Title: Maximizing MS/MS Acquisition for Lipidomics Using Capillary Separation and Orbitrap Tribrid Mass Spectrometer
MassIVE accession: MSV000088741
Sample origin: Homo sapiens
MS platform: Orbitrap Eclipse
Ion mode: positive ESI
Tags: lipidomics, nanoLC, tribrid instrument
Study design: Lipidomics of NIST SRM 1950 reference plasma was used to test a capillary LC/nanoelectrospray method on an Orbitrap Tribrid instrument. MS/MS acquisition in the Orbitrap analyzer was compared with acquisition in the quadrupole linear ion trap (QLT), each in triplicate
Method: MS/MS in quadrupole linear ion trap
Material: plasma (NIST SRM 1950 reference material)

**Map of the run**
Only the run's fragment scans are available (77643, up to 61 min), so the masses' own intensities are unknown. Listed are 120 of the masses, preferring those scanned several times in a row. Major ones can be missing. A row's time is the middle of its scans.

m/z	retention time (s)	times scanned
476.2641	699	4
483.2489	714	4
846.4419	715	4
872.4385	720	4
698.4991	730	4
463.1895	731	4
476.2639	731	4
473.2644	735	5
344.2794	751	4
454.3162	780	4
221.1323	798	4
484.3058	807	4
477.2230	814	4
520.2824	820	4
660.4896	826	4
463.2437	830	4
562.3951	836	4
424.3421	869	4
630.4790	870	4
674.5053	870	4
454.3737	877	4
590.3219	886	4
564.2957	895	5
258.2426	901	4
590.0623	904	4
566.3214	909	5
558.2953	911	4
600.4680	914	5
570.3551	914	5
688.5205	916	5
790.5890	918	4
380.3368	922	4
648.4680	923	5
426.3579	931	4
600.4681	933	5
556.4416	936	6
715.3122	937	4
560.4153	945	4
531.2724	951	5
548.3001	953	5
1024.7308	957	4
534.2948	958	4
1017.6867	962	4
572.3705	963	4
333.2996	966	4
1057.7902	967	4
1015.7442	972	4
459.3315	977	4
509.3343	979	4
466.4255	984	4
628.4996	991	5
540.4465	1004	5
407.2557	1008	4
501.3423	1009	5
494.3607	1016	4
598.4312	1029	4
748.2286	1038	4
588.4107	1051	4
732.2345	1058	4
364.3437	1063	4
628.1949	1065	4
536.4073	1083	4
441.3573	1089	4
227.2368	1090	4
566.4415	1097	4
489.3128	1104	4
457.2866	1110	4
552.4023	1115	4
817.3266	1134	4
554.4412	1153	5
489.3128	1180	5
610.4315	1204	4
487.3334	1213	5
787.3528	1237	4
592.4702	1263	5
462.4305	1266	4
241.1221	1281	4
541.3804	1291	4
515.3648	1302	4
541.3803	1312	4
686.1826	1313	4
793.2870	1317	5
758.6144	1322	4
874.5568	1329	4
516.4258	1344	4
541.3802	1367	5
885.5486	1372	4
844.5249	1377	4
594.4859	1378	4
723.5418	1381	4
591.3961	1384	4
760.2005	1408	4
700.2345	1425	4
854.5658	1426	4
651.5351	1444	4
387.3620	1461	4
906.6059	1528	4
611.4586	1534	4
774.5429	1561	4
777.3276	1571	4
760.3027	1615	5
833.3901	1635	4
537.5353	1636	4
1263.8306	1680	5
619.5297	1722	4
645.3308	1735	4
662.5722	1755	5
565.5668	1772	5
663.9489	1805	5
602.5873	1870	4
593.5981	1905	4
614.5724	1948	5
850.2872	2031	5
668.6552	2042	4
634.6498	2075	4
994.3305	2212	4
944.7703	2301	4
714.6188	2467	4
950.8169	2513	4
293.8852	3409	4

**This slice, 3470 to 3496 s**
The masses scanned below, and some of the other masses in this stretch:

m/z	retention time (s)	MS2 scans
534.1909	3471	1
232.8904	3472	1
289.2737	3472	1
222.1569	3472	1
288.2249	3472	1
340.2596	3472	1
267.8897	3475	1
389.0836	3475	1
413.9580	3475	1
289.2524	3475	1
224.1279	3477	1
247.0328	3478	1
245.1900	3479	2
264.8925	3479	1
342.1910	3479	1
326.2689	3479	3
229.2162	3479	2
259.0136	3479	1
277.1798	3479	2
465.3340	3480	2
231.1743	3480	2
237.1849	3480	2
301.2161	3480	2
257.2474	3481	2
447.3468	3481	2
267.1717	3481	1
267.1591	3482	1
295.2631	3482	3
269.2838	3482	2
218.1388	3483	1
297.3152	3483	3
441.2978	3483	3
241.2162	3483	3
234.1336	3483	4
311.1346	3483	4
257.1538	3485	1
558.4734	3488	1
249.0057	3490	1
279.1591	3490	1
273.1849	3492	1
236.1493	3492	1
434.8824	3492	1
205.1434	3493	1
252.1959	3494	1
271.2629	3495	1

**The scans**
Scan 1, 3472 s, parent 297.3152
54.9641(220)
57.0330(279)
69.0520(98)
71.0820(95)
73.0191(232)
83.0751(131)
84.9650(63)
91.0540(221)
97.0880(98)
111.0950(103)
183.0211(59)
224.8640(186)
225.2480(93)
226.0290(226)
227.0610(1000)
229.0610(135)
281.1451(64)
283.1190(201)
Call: Unknown.

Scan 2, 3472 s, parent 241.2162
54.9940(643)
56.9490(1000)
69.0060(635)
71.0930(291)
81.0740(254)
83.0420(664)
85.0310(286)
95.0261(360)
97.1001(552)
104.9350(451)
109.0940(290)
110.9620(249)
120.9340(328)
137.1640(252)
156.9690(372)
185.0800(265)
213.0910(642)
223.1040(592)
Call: Tentative composition C15H29O2+. Much of the strong signal is not assigned to this ion.

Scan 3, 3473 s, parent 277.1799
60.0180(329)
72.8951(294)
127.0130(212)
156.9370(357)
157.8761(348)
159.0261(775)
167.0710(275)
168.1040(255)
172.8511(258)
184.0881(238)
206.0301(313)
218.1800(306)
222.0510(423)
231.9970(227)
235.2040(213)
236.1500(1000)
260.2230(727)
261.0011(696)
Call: Tentative composition C17H25O3+. Much of the strong signal is not assigned to this ion.

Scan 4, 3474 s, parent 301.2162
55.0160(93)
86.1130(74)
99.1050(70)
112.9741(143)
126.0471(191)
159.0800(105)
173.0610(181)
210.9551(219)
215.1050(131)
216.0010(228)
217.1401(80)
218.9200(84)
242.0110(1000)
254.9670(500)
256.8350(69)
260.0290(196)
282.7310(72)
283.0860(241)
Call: Tentative composition C20H29O2+. Much of the strong signal is not assigned to this ion.

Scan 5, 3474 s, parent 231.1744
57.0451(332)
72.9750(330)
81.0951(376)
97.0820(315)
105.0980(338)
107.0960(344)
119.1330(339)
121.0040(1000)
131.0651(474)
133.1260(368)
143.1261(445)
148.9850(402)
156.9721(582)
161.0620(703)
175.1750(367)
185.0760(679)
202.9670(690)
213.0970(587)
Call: Tentative composition C16H23O+. This scan alone may not settle the call.

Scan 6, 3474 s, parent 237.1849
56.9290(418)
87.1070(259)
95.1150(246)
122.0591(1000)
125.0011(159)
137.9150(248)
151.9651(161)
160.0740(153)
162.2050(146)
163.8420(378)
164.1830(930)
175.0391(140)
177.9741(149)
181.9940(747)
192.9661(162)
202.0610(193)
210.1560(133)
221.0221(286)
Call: Tentative composition C15H25O2+. Much of the strong signal is not assigned to this ion.

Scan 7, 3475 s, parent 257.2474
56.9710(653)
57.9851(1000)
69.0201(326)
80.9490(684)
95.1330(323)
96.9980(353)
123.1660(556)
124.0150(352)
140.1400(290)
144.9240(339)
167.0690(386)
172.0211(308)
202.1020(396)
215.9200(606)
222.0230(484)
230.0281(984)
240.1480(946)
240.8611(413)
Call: No confident match or formula.

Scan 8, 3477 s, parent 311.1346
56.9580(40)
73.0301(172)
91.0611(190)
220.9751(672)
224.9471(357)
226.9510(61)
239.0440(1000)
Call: Likely siloxane background ion. This scan alone may not settle the call.

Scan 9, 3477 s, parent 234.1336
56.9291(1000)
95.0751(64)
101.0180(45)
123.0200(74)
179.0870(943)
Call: Tentative composition C10H20NO5+. This scan alone may not settle the call. Much of the strong signal is not assigned to this ion.

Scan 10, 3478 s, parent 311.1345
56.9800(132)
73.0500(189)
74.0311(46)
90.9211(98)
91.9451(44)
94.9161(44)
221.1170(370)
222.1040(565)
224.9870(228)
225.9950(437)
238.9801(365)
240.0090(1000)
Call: Likely siloxane background ion. This scan alone may not settle the call.

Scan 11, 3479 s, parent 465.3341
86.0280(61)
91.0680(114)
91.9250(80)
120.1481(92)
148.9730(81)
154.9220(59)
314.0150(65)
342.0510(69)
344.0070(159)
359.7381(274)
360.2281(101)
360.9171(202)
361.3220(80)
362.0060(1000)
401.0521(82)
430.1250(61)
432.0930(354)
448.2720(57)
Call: Tentative composition C26H50KO4+. This ion alone may not settle the call. Much of the strong signal is not assigned to this ion.

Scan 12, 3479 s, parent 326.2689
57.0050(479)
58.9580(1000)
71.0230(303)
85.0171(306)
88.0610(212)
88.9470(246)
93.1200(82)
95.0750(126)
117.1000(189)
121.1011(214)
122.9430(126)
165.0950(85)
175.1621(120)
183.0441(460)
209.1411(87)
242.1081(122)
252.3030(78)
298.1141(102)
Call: Tentative composition C19H36NO3+. Much of the strong signal is not assigned to this ion.

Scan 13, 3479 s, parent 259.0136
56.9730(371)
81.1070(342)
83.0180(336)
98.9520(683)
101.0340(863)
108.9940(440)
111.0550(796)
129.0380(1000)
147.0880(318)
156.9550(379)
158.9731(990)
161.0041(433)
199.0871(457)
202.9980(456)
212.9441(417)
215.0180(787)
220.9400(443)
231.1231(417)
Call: Unknown.

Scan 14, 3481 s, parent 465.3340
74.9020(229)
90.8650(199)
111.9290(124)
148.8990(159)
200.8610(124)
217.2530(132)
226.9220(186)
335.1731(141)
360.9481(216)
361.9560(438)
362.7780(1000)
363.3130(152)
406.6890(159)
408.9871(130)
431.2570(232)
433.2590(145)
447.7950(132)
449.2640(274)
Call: No annotation.

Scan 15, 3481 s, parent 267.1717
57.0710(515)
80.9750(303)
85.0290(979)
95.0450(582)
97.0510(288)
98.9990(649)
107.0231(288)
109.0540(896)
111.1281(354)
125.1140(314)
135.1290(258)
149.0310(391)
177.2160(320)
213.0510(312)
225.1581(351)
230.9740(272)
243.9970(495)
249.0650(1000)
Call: Neutral losses: C5H8O4 to 135.1290.

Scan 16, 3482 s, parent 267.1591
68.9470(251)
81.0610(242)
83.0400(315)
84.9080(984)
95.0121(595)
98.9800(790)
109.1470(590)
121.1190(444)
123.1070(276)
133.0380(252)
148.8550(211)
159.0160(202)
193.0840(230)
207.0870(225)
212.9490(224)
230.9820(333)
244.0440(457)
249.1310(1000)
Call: Tentative composition C15H23O4+. Much of the strong signal is not assigned to this ion.

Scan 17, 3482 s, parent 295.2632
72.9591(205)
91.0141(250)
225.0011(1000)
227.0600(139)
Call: Likely siloxane background ion. This scan alone may not settle the call.

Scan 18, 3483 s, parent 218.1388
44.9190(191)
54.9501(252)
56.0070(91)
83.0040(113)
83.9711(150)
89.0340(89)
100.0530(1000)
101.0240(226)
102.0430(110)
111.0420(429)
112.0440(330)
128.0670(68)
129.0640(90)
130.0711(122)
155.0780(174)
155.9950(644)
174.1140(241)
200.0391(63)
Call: Tentative composition C10H20NO4+. Much of the strong signal is not assigned to this ion.

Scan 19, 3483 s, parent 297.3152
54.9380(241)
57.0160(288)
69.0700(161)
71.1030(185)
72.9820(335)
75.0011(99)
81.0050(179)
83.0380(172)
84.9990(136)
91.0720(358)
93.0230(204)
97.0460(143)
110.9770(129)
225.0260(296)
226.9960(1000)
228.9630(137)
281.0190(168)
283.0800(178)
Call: Unknown.

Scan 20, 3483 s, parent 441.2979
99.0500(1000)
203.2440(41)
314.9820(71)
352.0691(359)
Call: Tentative composition C26H42NaO4+. This ion alone may not settle the call. Much of the strong signal is not assigned to this ion.

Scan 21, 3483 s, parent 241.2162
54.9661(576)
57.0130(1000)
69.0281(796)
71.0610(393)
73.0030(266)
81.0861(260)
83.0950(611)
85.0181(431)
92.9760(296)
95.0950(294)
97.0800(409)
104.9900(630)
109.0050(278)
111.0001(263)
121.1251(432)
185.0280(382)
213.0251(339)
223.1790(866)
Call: Tentative composition C15H29O2+. Much of the strong signal is not assigned to this ion.

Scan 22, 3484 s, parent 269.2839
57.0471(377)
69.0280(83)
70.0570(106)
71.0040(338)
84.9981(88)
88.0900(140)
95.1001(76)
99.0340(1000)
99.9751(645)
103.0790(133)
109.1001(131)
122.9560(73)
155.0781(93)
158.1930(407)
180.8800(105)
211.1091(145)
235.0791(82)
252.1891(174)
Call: Tentative composition C18H37O+. Much of the strong signal is not assigned to this ion.

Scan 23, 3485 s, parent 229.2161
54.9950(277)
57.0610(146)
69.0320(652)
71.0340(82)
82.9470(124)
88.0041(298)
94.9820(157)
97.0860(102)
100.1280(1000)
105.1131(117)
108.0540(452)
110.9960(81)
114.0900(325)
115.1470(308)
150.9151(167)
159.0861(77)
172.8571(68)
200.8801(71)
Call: Tentative composition C14H29O2+.

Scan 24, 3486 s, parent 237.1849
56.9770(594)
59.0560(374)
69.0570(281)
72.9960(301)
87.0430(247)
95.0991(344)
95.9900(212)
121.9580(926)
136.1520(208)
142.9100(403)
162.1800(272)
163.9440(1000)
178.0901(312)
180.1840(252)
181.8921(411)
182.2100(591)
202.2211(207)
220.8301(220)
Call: Tentative composition C15H25O2+. Much of the strong signal is not assigned to this ion.

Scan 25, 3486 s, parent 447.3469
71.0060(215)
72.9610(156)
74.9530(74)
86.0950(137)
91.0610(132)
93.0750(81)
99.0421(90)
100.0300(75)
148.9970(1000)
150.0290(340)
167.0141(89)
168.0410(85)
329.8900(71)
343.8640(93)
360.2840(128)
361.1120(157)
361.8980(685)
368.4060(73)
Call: No confident match or formula.

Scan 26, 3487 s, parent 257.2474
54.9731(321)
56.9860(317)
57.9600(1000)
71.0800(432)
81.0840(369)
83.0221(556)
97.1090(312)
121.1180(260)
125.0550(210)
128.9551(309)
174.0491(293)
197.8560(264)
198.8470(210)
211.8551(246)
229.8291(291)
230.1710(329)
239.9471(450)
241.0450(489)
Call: Tentative composition C16H33O2+. Much of the strong signal is not assigned to this ion.

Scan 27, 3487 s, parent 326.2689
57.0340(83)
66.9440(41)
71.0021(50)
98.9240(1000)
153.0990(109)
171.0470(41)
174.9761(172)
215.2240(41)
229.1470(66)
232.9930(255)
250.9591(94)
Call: Tentative composition C19H36NO3+. Much of the strong signal is not assigned to this ion.

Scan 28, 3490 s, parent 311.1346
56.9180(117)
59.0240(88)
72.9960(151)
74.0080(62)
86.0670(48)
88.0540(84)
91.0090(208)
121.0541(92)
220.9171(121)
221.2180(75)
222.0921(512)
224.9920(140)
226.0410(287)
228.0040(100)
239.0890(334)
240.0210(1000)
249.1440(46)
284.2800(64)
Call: Likely siloxane background ion. This scan alone may not settle the call.

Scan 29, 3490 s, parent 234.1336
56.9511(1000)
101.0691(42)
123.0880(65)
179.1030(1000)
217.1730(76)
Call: Tentative composition C10H20NO5+. Much of the strong signal is not assigned to this ion.

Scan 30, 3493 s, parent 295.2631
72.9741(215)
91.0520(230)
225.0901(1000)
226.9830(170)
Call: Likely siloxane background ion. This scan alone may not settle the call.

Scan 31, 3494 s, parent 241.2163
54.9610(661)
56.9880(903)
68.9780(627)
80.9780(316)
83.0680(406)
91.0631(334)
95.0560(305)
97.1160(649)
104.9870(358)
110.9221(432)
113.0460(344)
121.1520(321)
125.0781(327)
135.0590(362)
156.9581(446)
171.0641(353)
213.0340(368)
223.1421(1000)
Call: Tentative composition C15H29O2+. Much of the strong signal is not assigned to this ion.

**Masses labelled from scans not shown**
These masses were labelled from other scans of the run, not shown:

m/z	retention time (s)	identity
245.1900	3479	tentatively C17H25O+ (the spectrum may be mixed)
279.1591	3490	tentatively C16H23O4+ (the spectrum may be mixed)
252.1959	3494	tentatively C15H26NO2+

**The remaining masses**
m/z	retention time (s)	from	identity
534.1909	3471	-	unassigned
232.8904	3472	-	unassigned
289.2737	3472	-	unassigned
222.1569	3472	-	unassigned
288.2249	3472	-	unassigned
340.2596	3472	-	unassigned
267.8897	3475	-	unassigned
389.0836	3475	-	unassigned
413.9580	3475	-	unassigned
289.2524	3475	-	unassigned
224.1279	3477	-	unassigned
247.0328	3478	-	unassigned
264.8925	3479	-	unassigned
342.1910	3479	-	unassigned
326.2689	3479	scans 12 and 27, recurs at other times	tentatively C19H36NO3+ (the spectrum may be mixed) (perhaps background, or a peak's tail)
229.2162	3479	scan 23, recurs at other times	tentatively C14H29O2+ (perhaps background, or a peak's tail)
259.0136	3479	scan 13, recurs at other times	unassigned (perhaps background, or a peak's tail)
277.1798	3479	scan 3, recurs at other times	tentatively C17H25O3+ (the spectrum may be mixed) (perhaps background, or a peak's tail)
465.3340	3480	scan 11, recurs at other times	tentatively C26H50KO4+ (the spectrum may be mixed) (perhaps background, or a peak's tail)
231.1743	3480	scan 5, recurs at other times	tentatively C16H23O+ (perhaps background, or a peak's tail)
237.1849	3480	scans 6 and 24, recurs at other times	tentatively C15H25O2+ (the spectrum may be mixed) (perhaps background, or a peak's tail)
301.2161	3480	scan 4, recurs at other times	tentatively C20H29O2+ (the spectrum may be mixed) (perhaps background, or a peak's tail)
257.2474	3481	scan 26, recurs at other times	tentatively C16H33O2+ (the spectrum may be mixed) (perhaps background, or a peak's tail)
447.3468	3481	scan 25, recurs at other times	unassigned (perhaps background, or a peak's tail)
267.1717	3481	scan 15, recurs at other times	unassigned (perhaps background, or a peak's tail)
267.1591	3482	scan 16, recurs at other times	tentatively C15H23O4+ (the spectrum may be mixed) (perhaps background, or a peak's tail)
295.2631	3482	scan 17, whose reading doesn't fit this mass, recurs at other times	unassigned (perhaps background, or a peak's tail)
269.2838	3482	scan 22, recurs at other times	tentatively C18H37O+ (the spectrum may be mixed) (perhaps background, or a peak's tail)
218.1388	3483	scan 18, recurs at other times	tentatively C10H20NO4+ (the spectrum may be mixed) (perhaps background, or a peak's tail)
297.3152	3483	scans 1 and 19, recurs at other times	unassigned (perhaps background, or a peak's tail)
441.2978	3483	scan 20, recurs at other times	tentatively C26H42NaO4+ (the spectrum may be mixed) (perhaps background, or a peak's tail)
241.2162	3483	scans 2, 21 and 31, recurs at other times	tentatively C15H29O2+ (the spectrum may be mixed) (perhaps background, or a peak's tail)
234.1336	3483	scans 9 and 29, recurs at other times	tentatively C10H20NO5+ (the spectrum may be mixed) (perhaps background, or a peak's tail)
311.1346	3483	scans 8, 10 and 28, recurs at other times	probably a siloxane background ion (perhaps background, or a peak's tail)
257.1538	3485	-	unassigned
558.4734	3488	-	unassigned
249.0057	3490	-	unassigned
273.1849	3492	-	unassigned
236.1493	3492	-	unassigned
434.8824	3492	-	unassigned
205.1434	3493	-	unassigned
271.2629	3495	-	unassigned